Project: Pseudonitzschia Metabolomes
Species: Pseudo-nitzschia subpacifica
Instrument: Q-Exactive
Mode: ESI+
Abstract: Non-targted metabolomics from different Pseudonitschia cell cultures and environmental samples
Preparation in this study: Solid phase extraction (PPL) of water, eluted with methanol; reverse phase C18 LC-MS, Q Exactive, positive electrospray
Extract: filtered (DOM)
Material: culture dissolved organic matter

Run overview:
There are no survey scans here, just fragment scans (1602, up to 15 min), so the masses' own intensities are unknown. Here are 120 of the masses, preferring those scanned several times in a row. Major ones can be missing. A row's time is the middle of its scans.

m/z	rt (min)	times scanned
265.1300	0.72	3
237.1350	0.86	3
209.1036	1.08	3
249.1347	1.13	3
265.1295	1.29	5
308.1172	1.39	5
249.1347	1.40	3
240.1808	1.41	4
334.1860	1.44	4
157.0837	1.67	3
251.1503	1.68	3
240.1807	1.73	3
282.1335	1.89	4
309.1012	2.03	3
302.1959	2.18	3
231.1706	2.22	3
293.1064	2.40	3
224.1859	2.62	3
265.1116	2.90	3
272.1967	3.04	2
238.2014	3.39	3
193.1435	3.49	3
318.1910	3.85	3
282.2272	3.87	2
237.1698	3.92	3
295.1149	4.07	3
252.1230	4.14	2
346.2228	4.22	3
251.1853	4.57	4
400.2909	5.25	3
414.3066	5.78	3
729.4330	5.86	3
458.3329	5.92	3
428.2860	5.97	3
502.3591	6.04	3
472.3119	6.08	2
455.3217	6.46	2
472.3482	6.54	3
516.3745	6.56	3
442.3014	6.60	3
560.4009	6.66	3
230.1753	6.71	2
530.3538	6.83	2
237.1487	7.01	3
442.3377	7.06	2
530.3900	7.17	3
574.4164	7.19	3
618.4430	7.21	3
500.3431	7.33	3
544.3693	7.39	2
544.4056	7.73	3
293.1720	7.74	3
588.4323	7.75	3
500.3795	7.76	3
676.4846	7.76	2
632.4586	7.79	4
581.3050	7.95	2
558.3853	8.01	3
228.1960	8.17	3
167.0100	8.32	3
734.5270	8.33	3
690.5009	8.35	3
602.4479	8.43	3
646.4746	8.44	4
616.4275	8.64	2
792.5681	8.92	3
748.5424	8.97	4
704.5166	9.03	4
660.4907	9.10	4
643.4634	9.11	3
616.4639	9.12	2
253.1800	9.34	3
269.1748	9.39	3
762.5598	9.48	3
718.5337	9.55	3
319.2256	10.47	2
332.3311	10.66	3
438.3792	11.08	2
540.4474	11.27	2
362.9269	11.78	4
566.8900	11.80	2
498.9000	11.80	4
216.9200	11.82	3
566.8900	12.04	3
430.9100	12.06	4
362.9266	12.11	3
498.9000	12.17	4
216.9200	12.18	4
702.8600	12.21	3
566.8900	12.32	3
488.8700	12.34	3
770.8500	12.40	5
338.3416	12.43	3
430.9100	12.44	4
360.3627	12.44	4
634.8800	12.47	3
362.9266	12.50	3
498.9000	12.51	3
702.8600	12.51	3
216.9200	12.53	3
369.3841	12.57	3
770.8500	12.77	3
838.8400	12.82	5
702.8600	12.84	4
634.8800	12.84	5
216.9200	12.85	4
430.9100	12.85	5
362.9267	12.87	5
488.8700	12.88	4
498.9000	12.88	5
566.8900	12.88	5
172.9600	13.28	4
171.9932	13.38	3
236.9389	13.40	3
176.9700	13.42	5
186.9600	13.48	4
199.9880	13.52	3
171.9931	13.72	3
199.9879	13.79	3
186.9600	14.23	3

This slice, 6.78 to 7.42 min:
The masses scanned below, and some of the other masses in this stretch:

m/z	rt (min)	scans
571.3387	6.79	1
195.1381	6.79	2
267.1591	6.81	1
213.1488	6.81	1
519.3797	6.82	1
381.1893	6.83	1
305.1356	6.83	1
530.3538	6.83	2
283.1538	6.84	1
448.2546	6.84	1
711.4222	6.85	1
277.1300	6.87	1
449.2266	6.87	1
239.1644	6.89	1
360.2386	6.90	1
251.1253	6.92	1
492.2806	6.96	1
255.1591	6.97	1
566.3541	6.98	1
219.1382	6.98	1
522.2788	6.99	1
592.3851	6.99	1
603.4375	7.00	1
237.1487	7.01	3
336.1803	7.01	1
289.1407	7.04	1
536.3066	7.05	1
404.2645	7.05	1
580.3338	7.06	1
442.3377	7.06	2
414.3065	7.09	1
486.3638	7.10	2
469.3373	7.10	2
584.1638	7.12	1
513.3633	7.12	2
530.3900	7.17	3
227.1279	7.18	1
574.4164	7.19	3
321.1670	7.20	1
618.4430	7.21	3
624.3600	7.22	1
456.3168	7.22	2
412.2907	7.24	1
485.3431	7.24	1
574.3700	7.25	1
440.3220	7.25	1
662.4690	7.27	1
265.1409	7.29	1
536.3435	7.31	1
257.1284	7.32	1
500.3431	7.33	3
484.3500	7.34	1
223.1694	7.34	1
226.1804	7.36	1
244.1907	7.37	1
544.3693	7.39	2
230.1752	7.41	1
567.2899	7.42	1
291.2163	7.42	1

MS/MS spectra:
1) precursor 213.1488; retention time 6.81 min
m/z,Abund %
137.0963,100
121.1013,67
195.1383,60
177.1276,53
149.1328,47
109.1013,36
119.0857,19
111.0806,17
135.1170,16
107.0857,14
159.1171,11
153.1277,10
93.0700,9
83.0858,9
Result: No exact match. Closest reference: Loliolide, CC1(C)CC(O)CC2(C)OC(=O)C=C12 ([M+H]+ 197.1172), shifted by +16.0313 (+CH4). So [M+H]+ of C12H20O3. Treat the relationship as a lead only.
Peak formulas, by exact mass:
  195.1383: C12H19O2+ (H2O lost)
  177.1276: C12H17O+ (2 H2O lost)
  159.1171: C12H15+ (3 H2O lost)
  153.1277: C10H17O+ (C2H4O2 lost)
  149.1328: C11H17+ (CH2O2 + H2O lost)
  137.0963: C9H13O+ (C3H8O2 lost)
  135.1170: C10H15+ (C2H6O3 lost)
  121.1013: C9H13+ (C3H8O3 lost)
  119.0857: C9H11+
  111.0806: C7H11O+
  109.1013: C8H13+
  107.0857: C8H11+
  93.0700: C7H9+

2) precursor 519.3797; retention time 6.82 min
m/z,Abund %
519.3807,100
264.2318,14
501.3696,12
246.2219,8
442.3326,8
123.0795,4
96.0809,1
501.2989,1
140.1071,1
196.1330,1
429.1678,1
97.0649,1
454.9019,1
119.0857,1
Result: Composition C30H51N2O5+; not identified further.
Peak formulas, by exact mass:
  519.3807: C30H51N2O5+ (precursor)
  501.3696: C30H49N2O4+ (H2O lost)
  442.3326: C28H44NO3+ (C2H7NO2 lost)
  264.2318: C17H30NO+
  246.2219: C17H28N+
  196.1330: C11H18NO2+
  140.1071: C8H14NO+
  119.0857: C9H11+
  97.0649: C6H9O+
  96.0809: C6H10N+

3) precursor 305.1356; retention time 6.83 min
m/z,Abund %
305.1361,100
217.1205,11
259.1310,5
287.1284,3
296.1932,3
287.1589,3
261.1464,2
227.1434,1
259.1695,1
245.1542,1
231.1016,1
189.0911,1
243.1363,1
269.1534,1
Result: Likely formula C15H22O5 ([M+Na]+, ion C15H22NaO5+).
Peak formulas, by exact mass:
  305.1361: C15H22NaO5+ (precursor)
  261.1464: C14H22NaO3+ (CO2 lost)
  259.1310: C14H20NaO3+ (CH2O2 lost)
  243.1363: C14H20NaO2+ (CH2O3 lost)
  231.1016: C14H15O3+
  217.1205: C12H18NaO2+ (C3H4O3 lost)
  189.0911: C12H13O2+
Structure candidates for C15H22O5 [M+Na]+, most likely first:
  artemisinin, CC1CCC2C(C)C(=O)OC3OC4(C)CCC1C32OO4, p=0.19
  CC(=O)C1CCC(C)C2CCC3(C)OC(OC=O)C12O3, p=0.08
  CC1CCC2(O)C(C)(O)C(=O)OC23CC(C)(C)C2OC123, p=0.04
  not listed, p=0.69

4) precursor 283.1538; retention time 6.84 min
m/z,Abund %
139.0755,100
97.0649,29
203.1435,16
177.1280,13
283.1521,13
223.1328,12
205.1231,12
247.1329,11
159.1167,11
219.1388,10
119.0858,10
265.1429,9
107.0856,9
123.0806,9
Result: Appears at about the same time as scan 3, and together they fit one molecule, C15H22O5, as [M+Na]+ there and [M+H]+ here. That would make the ion C15H23O5+.
Peak formulas, by exact mass:
  283.1521: C15H23O5+ (precursor)
  265.1429: C15H21O4+ (H2O lost)
  247.1329: C15H19O3+ (2 H2O lost)
  223.1328: C13H19O3+ (C2H4O2 lost)
  219.1388: C14H19O2+ (CH2O2 + H2O lost)
  205.1231: C13H17O2+ (C2H6O3 lost)
  203.1435: C14H19O+ (CH4O4 lost)
  177.1280: C12H17O+
  159.1167: C12H15+
  139.0755: C8H11O2+
  123.0806: C8H11O+
  119.0858: C9H11+
  107.0856: C8H11+
  97.0649: C6H9O+
Structure candidates for C15H22O5 [M+H]+, most likely first:
  artemisinin, CC1CCC2C(C)C(=O)OC3OC4(C)CCC1C32OO4, p=0.16
  CC1CCC2CC(=O)OC3(C)OC4(C)CCC1C23OO4, p=0.10
  CC1C(=O)OC2OC3(C)CCC4(OO3)C(C)CCC1C24, p=0.06
  CC(=O)OC1CCC(C)(C)C23C=CC(C)(OO2)OC13C, p=0.03
  not listed, p=0.65

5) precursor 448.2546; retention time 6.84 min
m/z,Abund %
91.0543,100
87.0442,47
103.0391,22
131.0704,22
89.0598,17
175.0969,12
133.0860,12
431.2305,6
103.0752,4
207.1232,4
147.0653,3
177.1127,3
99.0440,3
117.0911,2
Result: Likely formula C21H34O9 ([M+NH4]+, ion C21H38NO9+). Class: Benzene and substituted derivatives.
Peak formulas, by exact mass:
  175.0969: C8H15O4+
  133.0860: C6H13O3+
  131.0704: C6H11O3+
  103.0752: C5H11O2+
  103.0391: C4H7O3+
  91.0543: C7H7+
  89.0598: C4H9O2+
  87.0442: C4H7O2+
Structure candidates for C21H34O9 [M+NH4]+, most likely first:
  O=C(O)COCCOCCOCCOCCOCCOCCOCc1ccccc1, p=0.29
  O=C(COCCOCCOCCOCCOCCOCCO)OCc1ccccc1 (in silico), p=0.09
  not listed, p=0.62

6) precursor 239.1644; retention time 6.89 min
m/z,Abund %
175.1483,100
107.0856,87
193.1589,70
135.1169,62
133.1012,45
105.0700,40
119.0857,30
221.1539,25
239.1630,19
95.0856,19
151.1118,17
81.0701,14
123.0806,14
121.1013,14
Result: Likely formula C14H22O3 ([M+H]+, ion C14H23O3+).
Peak formulas, by exact mass:
  239.1630: C14H23O3+ (precursor)
  221.1539: C14H21O2+ (H2O lost)
  193.1589: C13H21O+ (CH2O2 lost)
  175.1483: C13H19+ (CH2O2 + H2O lost)
  151.1118: C10H15O+ (C4H8O2 lost)
  135.1169: C10H15+
  133.1012: C10H13+
  123.0806: C8H11O+
  121.1013: C9H13+
  119.0857: C9H11+
  107.0856: C8H11+
  105.0700: C8H9+
  95.0856: C7H11+
  81.0701: C6H9+

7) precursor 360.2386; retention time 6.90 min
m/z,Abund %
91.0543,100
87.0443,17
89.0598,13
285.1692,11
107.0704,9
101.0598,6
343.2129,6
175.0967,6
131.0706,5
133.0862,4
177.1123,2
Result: Composition C18H34NO6+; not identified further. Class: Benzene and substituted derivatives.
Peak formulas, by exact mass:
  343.2129: C18H31O6+ (NH3 lost)
  285.1692: C15H25O5+ (C3H9NO lost)
  175.0967: C8H15O4+
  131.0706: C6H11O3+
  107.0704: C4H11O3+
  101.0598: C5H9O2+
  91.0543: C7H7+
  89.0598: C4H9O2+
  87.0443: C4H7O2+

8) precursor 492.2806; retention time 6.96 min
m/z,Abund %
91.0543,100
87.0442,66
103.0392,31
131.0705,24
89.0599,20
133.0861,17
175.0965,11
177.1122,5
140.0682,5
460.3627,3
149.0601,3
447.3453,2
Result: Likely formula C23H38O10 ([M+NH4]+, ion C23H42NO10+). Class: Benzene and substituted derivatives.
Peak formulas, by exact mass:
  177.1122: C8H17O4+
  175.0965: C8H15O4+
  133.0861: C6H13O3+
  131.0705: C6H11O3+
  103.0392: C4H7O3+
  91.0543: C7H7+
  89.0599: C4H9O2+
  87.0442: C4H7O2+
Structure candidates for C23H38O10 [M+NH4]+, most likely first:
  O=C(O)COCCOCCOCCOCCOCCOCCOCCOCc1ccccc1, p=0.18
  O=C(COCCOCCOCCOCCOCCOCCOCCO)OCc1ccccc1 (in silico), p=0.15
  not listed, p=0.67

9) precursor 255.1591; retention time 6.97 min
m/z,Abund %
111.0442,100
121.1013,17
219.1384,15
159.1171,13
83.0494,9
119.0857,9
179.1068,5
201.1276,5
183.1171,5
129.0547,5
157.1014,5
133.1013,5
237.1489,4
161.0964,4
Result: Composition C14H23O4+; not identified further.
Peak formulas, by exact mass:
  237.1489: C14H21O3+ (H2O lost)
  219.1384: C14H19O2+ (2 H2O lost)
  201.1276: C14H17O+ (3 H2O lost)
  183.1171: C14H15+
  179.1068: C11H15O2+ (C3H8O2 lost)
  159.1171: C12H15+
  157.1014: C12H13+
  133.1013: C10H13+
  129.0547: C6H9O3+
  121.1013: C9H13+
  119.0857: C9H11+
  111.0442: C6H7O2+
  83.0494: C5H7O+

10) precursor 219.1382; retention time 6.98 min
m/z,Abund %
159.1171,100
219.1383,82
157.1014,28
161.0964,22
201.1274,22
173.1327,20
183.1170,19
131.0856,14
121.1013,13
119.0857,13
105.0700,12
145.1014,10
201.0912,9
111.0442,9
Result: Composition C14H19O2+; not identified further.
Peak formulas, by exact mass:
  219.1383: C14H19O2+ (precursor)
  201.1274: C14H17O+ (H2O lost)
  183.1170: C14H15+ (2 H2O lost)
  173.1327: C13H17+ (CH2O2 lost)
  161.0964: C11H13O+ (C3H6O lost)
  159.1171: C12H15+ (C2H4O2 lost)
  157.1014: C12H13+ (C2H6O2 lost)
  145.1014: C11H13+ (C3H6O2 lost)
  131.0856: C10H11+ (C4H8O2 lost)
  121.1013: C9H13+ (C5H6O2 lost)
  119.0857: C9H11+
  111.0442: C6H7O2+
  105.0700: C8H9+

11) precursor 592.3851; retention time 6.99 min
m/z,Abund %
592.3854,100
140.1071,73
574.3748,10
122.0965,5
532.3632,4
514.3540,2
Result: Composition C33H54NO8+; not identified further.
Peak formulas, by exact mass:
  592.3854: C33H54NO8+ (precursor)
  574.3748: C33H52NO7+ (H2O lost)
  532.3632: C31H50NO6+ (C2H4O2 lost)
  140.1071: C8H14NO+
  122.0965: C8H12N+

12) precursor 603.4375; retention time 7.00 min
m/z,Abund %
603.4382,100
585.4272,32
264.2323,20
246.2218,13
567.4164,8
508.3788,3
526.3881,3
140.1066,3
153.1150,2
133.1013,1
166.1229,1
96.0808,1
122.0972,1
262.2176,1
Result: Composition C35H59N2O6+; not identified further.
Peak formulas, by exact mass:
  603.4382: C35H59N2O6+ (precursor)
  585.4272: C35H57N2O5+ (H2O lost)
  567.4164: C35H55N2O4+ (2 H2O lost)
  526.3881: C33H52NO4+ (C2H7NO2 lost)
  508.3788: C33H50NO3+
  264.2323: C17H30NO+
  246.2218: C17H28N+
  140.1066: C8H14NO+

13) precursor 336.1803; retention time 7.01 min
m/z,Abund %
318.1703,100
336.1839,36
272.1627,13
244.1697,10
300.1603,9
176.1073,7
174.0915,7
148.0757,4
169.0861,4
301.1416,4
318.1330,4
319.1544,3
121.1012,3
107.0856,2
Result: Likely formula C18H25NO5 ([M+H]+, ion C18H26NO5+).
Peak formulas, by exact mass:
  336.1839: C18H26NO5+ (precursor)
  318.1703: C18H24NO4+ (H2O lost)
  300.1603: C18H22NO3+ (2 H2O lost)
  244.1697: C16H22NO+ (C2H4O4 lost)
  176.1073: C11H14NO+
  174.0915: C11H12NO+
Structure candidates for C18H25NO5 [M+H]+, most likely first:
  Senecionine, CC=C1CC(C)C(C)(O)C(=O)OCC2=CCN3CCC(OC1=O)C23, p=0.10
  CC1CC(C2CCC34OC(CCC35CC(C)C(=O)O5)CN24)OC1=O, p=0.05
  CC1CC(C2CCC34OC(CCC35CC(=O)C(C)O5)CN24)OC1=O, p=0.04
  CC(C=CC=C(C)C(O)C(C)C(O)CC(=O)O)=Cc1coc(C)n1, p=0.03
  not listed, p=0.78

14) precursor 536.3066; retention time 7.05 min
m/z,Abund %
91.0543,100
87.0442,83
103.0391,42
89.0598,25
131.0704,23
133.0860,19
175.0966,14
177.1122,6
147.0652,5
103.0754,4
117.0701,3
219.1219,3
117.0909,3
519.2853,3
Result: Likely formula C25H42O11 ([M+NH4]+, ion C25H46NO11+). Class: Benzene and substituted derivatives.
Peak formulas, by exact mass:
  177.1122: C8H17O4+
  175.0966: C8H15O4+
  147.0652: C6H11O4+
  133.0860: C6H13O3+
  131.0704: C6H11O3+
  103.0391: C4H7O3+
  91.0543: C7H7+
  89.0598: C4H9O2+
  87.0442: C4H7O2+
Structure candidates for C25H42O11 [M+NH4]+, most likely first:
  O=C(COCCOCCOCCOCCOCCOCCOCCOCCO)OCc1ccccc1 (in silico), p=0.19
  O=C(O)COCCOCCOCCOCCOCCOCCOCCOCCOCc1ccccc1, p=0.04
  not listed, p=0.77

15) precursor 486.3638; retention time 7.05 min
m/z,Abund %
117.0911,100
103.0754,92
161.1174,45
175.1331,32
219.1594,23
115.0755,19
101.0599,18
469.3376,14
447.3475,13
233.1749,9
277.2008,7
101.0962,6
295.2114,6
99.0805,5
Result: Likely formula C23H48O9 ([M+NH4]+, ion C23H52NO9+).
Peak formulas, by exact mass:
  469.3376: C23H49O9+ (NH3 lost)
  295.2114: C14H31O6+
  233.1749: C12H25O4+
  219.1594: C11H23O4+
  175.1331: C9H19O3+
  161.1174: C8H17O3+
  117.0911: C6H13O2+
  115.0755: C6H11O2+
  103.0754: C5H11O2+
  101.0962: C6H13O+
  101.0599: C5H9O2+
  99.0805: C6H11O+

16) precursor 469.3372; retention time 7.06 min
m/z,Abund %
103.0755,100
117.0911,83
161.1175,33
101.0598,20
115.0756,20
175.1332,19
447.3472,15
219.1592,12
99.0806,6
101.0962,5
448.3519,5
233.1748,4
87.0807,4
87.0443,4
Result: Appears at about the same time as scan 15, and the two masses fit one molecule, C23H48O9, as [M+NH4]+ there and [M+H]+ here. That would make the ion C23H49O9+.
Peak formulas, by exact mass:
  233.1748: C12H25O4+
  219.1592: C11H23O4+
  175.1332: C9H19O3+
  161.1175: C8H17O3+
  117.0911: C6H13O2+
  115.0756: C6H11O2+
  103.0755: C5H11O2+
  101.0598: C5H9O2+
  99.0806: C6H11O+

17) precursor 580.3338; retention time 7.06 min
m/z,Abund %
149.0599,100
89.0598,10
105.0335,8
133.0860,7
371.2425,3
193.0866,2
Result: [M+NH4]+ of C27H46O12, probably O=C(OCCOCCOCCOCCOCCOCCOCCOCCOCCOCCO)c1ccccc1. Class: Benzene and substituted derivatives.
Peak formulas, by exact mass:
  149.0599: C9H9O2+ (*CCOC(=O)c1ccccc1)
  133.0860: C6H13O3+ (*CCOCCOCCO)
  105.0335: C7H5O+ benzoyl
  89.0598: C4H9O2+ (*CCOCCO)
Structure candidates for C27H46O12 [M+NH4]+, most likely first:
  O=C(OCCOCCOCCOCCOCCOCCOCCOCCOCCOCCO)c1ccccc1, p=0.71
  not listed, p=0.29

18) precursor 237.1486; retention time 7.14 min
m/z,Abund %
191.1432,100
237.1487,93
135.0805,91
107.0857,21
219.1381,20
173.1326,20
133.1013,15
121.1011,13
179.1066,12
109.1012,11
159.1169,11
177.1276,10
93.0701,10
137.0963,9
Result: Likely formula C14H20O3 ([M+H]+, ion C14H21O3+).
Peak formulas, by exact mass:
  237.1487: C14H21O3+ (precursor)
  219.1381: C14H19O2+ (H2O lost)
  191.1432: C13H19O+ (CH2O2 lost)
  179.1066: C11H15O2+ (C3H6O lost)
  177.1276: C12H17O+ (C2H4O2 lost)
  173.1326: C13H17+ (CH2O2 + H2O lost)
  159.1169: C12H15+ (C2H6O3 lost)
  137.0963: C9H13O+
  135.0805: C9H11O+
  133.1013: C10H13+
  121.1011: C9H13+
  109.1012: C8H13+
  107.0857: C8H11+
  93.0701: C7H9+

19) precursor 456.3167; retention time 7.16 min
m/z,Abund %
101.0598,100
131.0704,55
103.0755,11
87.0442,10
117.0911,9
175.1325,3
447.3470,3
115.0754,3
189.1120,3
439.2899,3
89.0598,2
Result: Likely formula C21H42O9 ([M+NH4]+, ion C21H46NO9+).
Peak formulas, by exact mass:
  131.0704: C6H11O3+
  117.0911: C6H13O2+
  103.0755: C5H11O2+
  101.0598: C5H9O2+
  87.0442: C4H7O2+

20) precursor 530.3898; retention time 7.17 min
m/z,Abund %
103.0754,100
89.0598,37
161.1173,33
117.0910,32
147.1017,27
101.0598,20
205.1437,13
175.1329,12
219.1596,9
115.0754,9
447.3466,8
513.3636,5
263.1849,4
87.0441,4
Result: Likely formula C25H52O10 ([M+NH4]+, ion C25H56NO10+). Class: Organooxygen compounds.
Peak formulas, by exact mass:
  513.3636: C25H53O10+ (NH3 lost)
  263.1849: C13H27O5+
  219.1596: C11H23O4+
  205.1437: C10H21O4+
  175.1329: C9H19O3+
  161.1173: C8H17O3+
  147.1017: C7H15O3+
  117.0910: C6H13O2+
  115.0754: C6H11O2+
  103.0754: C5H11O2+
  101.0598: C5H9O2+
  89.0598: C4H9O2+

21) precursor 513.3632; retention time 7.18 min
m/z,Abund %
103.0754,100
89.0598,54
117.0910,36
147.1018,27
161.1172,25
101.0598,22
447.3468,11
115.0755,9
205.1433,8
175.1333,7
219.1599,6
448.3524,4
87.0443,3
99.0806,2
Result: Appears at about the same time as scan 20, and together they fit one molecule, C25H52O10, as [M+NH4]+ there and [M+H]+ here. So this ion is probably C25H53O10+.
Peak formulas, by exact mass:
  219.1599: C11H23O4+
  205.1433: C10H21O4+
  175.1333: C9H19O3+
  161.1172: C8H17O3+
  147.1018: C7H15O3+
  117.0910: C6H13O2+
  115.0755: C6H11O2+
  103.0754: C5H11O2+
  101.0598: C5H9O2+
  89.0598: C4H9O2+

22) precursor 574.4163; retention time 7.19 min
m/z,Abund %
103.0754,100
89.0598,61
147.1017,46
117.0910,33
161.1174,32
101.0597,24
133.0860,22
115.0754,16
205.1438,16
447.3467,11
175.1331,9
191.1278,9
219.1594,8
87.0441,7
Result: Likely formula C27H56O11 ([M+NH4]+, ion C27H60NO11+). Class: Organooxygen compounds.
Peak formulas, by exact mass:
  219.1594: C11H23O4+
  205.1438: C10H21O4+
  191.1278: C9H19O4+
  175.1331: C9H19O3+
  161.1174: C8H17O3+
  147.1017: C7H15O3+
  133.0860: C6H13O3+
  117.0910: C6H13O2+
  115.0754: C6H11O2+
  103.0754: C5H11O2+
  101.0597: C5H9O2+
  89.0598: C4H9O2+
  87.0441: C4H7O2+

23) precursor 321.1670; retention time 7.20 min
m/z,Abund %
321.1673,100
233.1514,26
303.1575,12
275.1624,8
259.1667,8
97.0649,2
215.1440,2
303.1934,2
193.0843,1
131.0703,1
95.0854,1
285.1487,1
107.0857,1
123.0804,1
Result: Likely formula C16H26O5 ([M+Na]+, ion C16H26NaO5+).
Peak formulas, by exact mass:
  321.1673: C16H26NaO5+ (precursor)
  303.1575: C16H24NaO4+ (H2O lost)
  275.1624: C15H24NaO3+ (CH2O2 lost)
  259.1667: C15H24NaO2+ (CH2O3 lost)
  233.1514: C13H22NaO2+ (C3H4O3 lost)
  215.1440: C15H19O+
  193.0843: C9H14NaO3+
  131.0703: C6H11O3+
  123.0804: C8H11O+
  107.0857: C8H11+
  97.0649: C6H9O+
  95.0854: C7H11+
Structure candidates for C16H26O5 [M+Na]+, most likely first:
  CC1CCC2(C)C(C)C(O)OC3OC4(C)CCC1C32OO4, p=0.13
  CC1CCC2C(C)C(O)OC3OC4(C)CCC1C32COO4, p=0.07
  CC1CCC2C(C)C(O)OC3OC4(C)CCCC1C32OO4, p=0.03
  not listed, p=0.77

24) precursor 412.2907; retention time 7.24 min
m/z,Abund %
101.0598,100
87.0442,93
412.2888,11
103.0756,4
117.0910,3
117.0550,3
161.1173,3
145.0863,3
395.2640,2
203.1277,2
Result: Formula C19H38O8 ([M+NH4]+), rings plus double bonds: 1. No structure assigned.
Peak formulas, by exact mass:
  412.2888: C19H42NO8+ (precursor)
  101.0598: C5H9O2+
  87.0442: C4H7O2+

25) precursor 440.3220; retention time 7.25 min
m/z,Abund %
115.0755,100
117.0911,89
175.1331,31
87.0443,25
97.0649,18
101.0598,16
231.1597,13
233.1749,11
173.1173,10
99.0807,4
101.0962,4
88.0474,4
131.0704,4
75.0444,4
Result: Likely formula C21H42O8 ([M+NH4]+, ion C21H46NO8+). Class: Organooxygen compounds.
Peak formulas, by exact mass:
  233.1749: C12H25O4+
  231.1597: C12H23O4+
  175.1331: C9H19O3+
  173.1173: C9H17O3+
  117.0911: C6H13O2+
  115.0755: C6H11O2+
  101.0962: C6H13O+
  101.0598: C5H9O2+
  99.0807: C6H11O+
  97.0649: C6H9O+
  87.0443: C4H7O2+
Structure candidates for C21H42O8 [M+NH4]+, most likely first:
  CC(O)COC(C)COC(C)COC(C)COC(C)COC(C)COCC1CO1 (in silico), p=0.13
  not listed, p=0.87

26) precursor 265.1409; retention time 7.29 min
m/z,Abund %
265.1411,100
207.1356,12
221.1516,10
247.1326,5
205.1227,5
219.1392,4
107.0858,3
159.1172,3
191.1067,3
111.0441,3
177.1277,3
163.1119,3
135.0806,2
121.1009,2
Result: Likely formula C13H22O4 ([M+Na]+, ion C13H22NaO4+). This scan alone may not settle the call.
Peak formulas, by exact mass:
  265.1411: C13H22NaO4+ (precursor)
  221.1516: C12H22NaO2+ (CO2 lost)
  207.1356: C11H20NaO2+ (C2H2O2 lost)
  205.1227: C13H17O2+
  191.1067: C12H15O2+
  177.1277: C12H17O+
  163.1119: C11H15O+
  159.1172: C12H15+
  135.0806: C9H11O+
  121.1009: C9H13+
  111.0441: C6H7O2+
  107.0858: C8H11+

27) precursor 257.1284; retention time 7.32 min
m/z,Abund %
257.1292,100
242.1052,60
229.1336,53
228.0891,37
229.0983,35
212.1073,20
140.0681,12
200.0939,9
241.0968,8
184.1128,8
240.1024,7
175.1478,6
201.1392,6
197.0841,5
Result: Composition C15H17N2O2+; not identified further.
Peak formulas, by exact mass:
  257.1292: C15H17N2O2+ (precursor)
  242.1052: C14H14N2O2+•
  241.0968: C14H13N2O2+ (CH4 lost)
  240.1024: C15H14NO2+ (NH3 lost)
  229.1336: C14H17N2O+ (CO lost)
  229.0983: C13H13N2O2+ (C2H4 lost)
  228.0891: C13H12N2O2+•
  212.1073: C14H14NO+ (CH3NO lost)
  201.1392: C13H17N2+ (C2O2 lost)
  200.0939: C12H12N2O+•
  184.1128: C13H14N+ (C2H3NO2 lost)

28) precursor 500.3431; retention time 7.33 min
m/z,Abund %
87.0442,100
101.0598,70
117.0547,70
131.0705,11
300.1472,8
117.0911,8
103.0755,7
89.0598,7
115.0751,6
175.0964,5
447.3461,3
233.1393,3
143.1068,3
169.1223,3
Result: Composition C23H50NO10+; not identified further. Possibly formed in the source.
Peak formulas, by exact mass:
  175.0964: C8H15O4+
  131.0705: C6H11O3+
  117.0911: C6H13O2+
  117.0547: C5H9O3+
  115.0751: C6H11O2+
  103.0755: C5H11O2+
  101.0598: C5H9O2+
  89.0598: C4H9O2+
  87.0442: C4H7O2+

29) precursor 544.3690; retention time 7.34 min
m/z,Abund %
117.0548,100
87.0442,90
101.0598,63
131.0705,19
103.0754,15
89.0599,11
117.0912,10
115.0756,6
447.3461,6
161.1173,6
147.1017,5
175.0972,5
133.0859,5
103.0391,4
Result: Likely formula C25H50O11 ([M+NH4]+, ion C25H54NO11+).
Peak formulas, by exact mass:
  175.0972: C8H15O4+
  161.1173: C8H17O3+
  147.1017: C7H15O3+
  133.0859: C6H13O3+
  131.0705: C6H11O3+
  117.0912: C6H13O2+
  117.0548: C5H9O3+
  115.0756: C6H11O2+
  103.0754: C5H11O2+
  103.0391: C4H7O3+
  101.0598: C5H9O2+
  89.0599: C4H9O2+
  87.0442: C4H7O2+
Structure candidates for C25H50O11 [M+NH4]+, most likely first:
  CCC(C)COCCOCCOCCOCCOCCOCCOCCOCCOCCC(=O)OC, p=0.16
  CCCCOCCOCCOCCOCCOCCOCCOCCOCCOCCC(=O)OCC, p=0.09
  CCCCCOCCOCCOCCOCCOCCOCCOCCOCCOCCC(=O)OC, p=0.03
  not listed, p=0.72

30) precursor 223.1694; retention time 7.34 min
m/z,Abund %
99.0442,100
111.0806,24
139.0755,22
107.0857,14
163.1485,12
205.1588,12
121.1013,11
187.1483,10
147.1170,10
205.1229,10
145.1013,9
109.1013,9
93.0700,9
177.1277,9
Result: Composition C14H23O2+; not identified further.
Peak formulas, by exact mass:
  205.1588: C14H21O+ (H2O lost)
  187.1483: C14H19+ (2 H2O lost)
  177.1277: C12H17O+ (C2H6O lost)
  163.1485: C12H19+ (C2H4O2 lost)
  147.1170: C11H15+ (C3H8O2 lost)
  145.1013: C11H13+
  139.0755: C8H11O2+ (C6H12 lost)
  121.1013: C9H13+
  111.0806: C7H11O+
  109.1013: C8H13+
  107.0857: C8H11+
  99.0442: C5H7O2+
  93.0700: C7H9+

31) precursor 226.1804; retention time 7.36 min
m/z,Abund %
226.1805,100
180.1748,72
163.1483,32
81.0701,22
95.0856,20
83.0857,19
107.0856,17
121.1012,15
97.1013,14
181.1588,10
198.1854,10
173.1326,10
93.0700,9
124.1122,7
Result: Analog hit: Brassylic acid | O=C(O)CCCCCCCCCCCC(=O)O | [M+H-H2O]+ | delta -0.9840 | +HN -O. Ion formula C13H24NO2+. Probably O replaced by NH (such as acid to amide); the site is not known. The link is tentative.
Peak formulas, by exact mass:
  226.1805: C13H24NO2+ (precursor)
  181.1588: C12H21O+ (CH3NO lost)
  180.1748: C12H22N+ (CH2O2 lost)
  173.1326: C13H17+ (2 H2O + NH3 lost)
  163.1483: C12H19+ (CH5NO2 lost)
  124.1122: C8H14N+
  121.1012: C9H13+
  107.0856: C8H11+
  97.1013: C7H13+
  95.0856: C7H11+
  93.0700: C7H9+
  83.0857: C6H11+
  81.0701: C6H9+

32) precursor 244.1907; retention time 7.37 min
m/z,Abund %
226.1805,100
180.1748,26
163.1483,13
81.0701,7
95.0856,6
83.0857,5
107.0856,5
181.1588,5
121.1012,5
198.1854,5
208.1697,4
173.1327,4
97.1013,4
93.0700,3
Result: Likely formula C13H25NO3 ([M+H]+, ion C13H26NO3+). Class: Fatty Acyls.
Peak formulas, by exact mass:
  226.1805: C13H24NO2+ (H2O lost)
  208.1697: C13H22NO+ (2 H2O lost)
  198.1854: C12H24NO+ (CH2O2 lost)
  181.1588: C12H21O+ (CH5NO2 lost)
  180.1748: C12H22N+ (CH2O2 + H2O lost)
  173.1327: C13H17+
  163.1483: C12H19+
  121.1012: C9H13+
  107.0856: C8H11+
  97.1013: C7H13+
  95.0856: C7H11+
  83.0857: C6H11+
  81.0701: C6H9+
Structure candidates for C13H25NO3 [M+H]+, most likely first:
  13-amino-13-oxotridecanoic acid, NC(=O)CCCCCCCCCCCC(=O)O (in silico), p=0.21
  not listed, p=0.79

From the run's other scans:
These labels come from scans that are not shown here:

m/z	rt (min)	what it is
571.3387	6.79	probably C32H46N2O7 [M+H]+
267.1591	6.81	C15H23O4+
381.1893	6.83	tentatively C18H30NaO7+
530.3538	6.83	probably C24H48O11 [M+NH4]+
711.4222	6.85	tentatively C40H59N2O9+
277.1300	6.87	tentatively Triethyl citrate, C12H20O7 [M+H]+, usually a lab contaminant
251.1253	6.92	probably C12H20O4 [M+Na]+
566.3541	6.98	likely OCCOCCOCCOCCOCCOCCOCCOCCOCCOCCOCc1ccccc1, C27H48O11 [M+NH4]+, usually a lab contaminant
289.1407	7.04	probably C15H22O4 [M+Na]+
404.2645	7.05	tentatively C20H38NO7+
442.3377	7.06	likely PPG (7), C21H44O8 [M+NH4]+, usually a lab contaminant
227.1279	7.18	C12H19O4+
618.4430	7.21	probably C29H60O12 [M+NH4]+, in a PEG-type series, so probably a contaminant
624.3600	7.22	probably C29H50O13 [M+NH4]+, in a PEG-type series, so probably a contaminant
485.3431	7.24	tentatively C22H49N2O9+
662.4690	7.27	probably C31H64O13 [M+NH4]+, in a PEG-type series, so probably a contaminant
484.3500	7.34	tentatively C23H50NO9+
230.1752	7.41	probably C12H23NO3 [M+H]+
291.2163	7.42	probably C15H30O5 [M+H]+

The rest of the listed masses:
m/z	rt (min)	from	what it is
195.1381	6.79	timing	probably [M+H-H2O]+ of the molecule that gives 213.1488 (C12H20O3)
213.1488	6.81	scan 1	probably C12H20O3 [M+H]+
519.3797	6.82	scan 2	C30H51N2O5+
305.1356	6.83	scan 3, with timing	probably [M+Na]+ of the molecule that gives 283.1538 (C15H22O5)
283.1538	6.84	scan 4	probably C15H22O5 [M+H]+
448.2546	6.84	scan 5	probably C21H34O9 [M+NH4]+, in a PEG-type series, so probably a contaminant
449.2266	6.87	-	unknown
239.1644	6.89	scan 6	probably C14H22O3 [M+H]+
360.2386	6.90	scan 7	C18H34NO6+
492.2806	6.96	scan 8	probably C23H38O10 [M+NH4]+, in a PEG-type series, so probably a contaminant
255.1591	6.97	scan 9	C14H23O4+
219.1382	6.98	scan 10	C14H19O2+
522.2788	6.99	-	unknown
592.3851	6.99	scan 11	C33H54NO8+
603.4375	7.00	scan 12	C35H59N2O6+
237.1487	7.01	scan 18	probably C14H20O3 [M+H]+
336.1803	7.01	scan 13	probably C18H25NO5 [M+H]+
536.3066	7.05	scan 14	probably C25H42O11 [M+NH4]+, in a PEG-type series, so probably a contaminant
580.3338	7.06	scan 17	likely O=C(OCCOCCOCCOCCOCCOCCOCCOCCOCCOCCO)c1ccccc1, C27H46O12 [M+NH4]+, usually a lab contaminant
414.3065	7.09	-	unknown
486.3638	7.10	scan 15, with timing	probably [M+NH4]+ of the molecule that gives 469.3373 (C23H48O9)
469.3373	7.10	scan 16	probably C23H48O9 [M+H]+
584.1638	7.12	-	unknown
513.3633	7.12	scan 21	probably C25H52O10 [M+H]+
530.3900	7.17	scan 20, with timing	probably [M+NH4]+ of the molecule that gives 513.3633 (C25H52O10)
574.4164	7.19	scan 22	probably C27H56O11 [M+NH4]+, in a PEG-type series, so probably a contaminant
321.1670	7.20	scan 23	probably C16H26O5 [M+Na]+
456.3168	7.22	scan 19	probably C21H42O9 [M+NH4]+
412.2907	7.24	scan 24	probably C19H38O8 [M+NH4]+
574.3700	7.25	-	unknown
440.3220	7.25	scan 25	probably C21H42O8 [M+NH4]+
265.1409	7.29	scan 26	probably C13H22O4 [M+Na]+
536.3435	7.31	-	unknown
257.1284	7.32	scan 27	C15H17N2O2+
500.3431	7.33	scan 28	C23H50NO10+
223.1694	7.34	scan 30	C14H23O2+
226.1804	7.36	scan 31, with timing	probably [M+H-H2O]+ of the molecule that gives 244.1907 (C13H25NO3)
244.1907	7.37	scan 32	probably C13H25NO3 [M+H]+
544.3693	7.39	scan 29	probably C25H50O11 [M+NH4]+
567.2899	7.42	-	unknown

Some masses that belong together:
- At 6.81 min, 2 masses probably come from one molecule, C12H20O3: 213.1488 [M+H]+ and 195.1381 [M+H-H2O]+.
- At 6.84 min, 2 masses probably come from one molecule, C15H22O5: 283.1538 [M+H]+ and 305.1356 [M+Na]+.
- At 7.10 min, 2 masses probably come from one molecule, C23H48O9: 469.3373 [M+H]+ and 486.3638 [M+NH4]+.
- At 7.12 min, 2 masses probably come from one molecule, C25H52O10: 513.3633 [M+H]+ and 530.3900 [M+NH4]+.
- At 7.37 min, 2 masses probably come from one molecule, C13H25NO3: 244.1907 [M+H]+ and 226.1804 [M+H-H2O]+.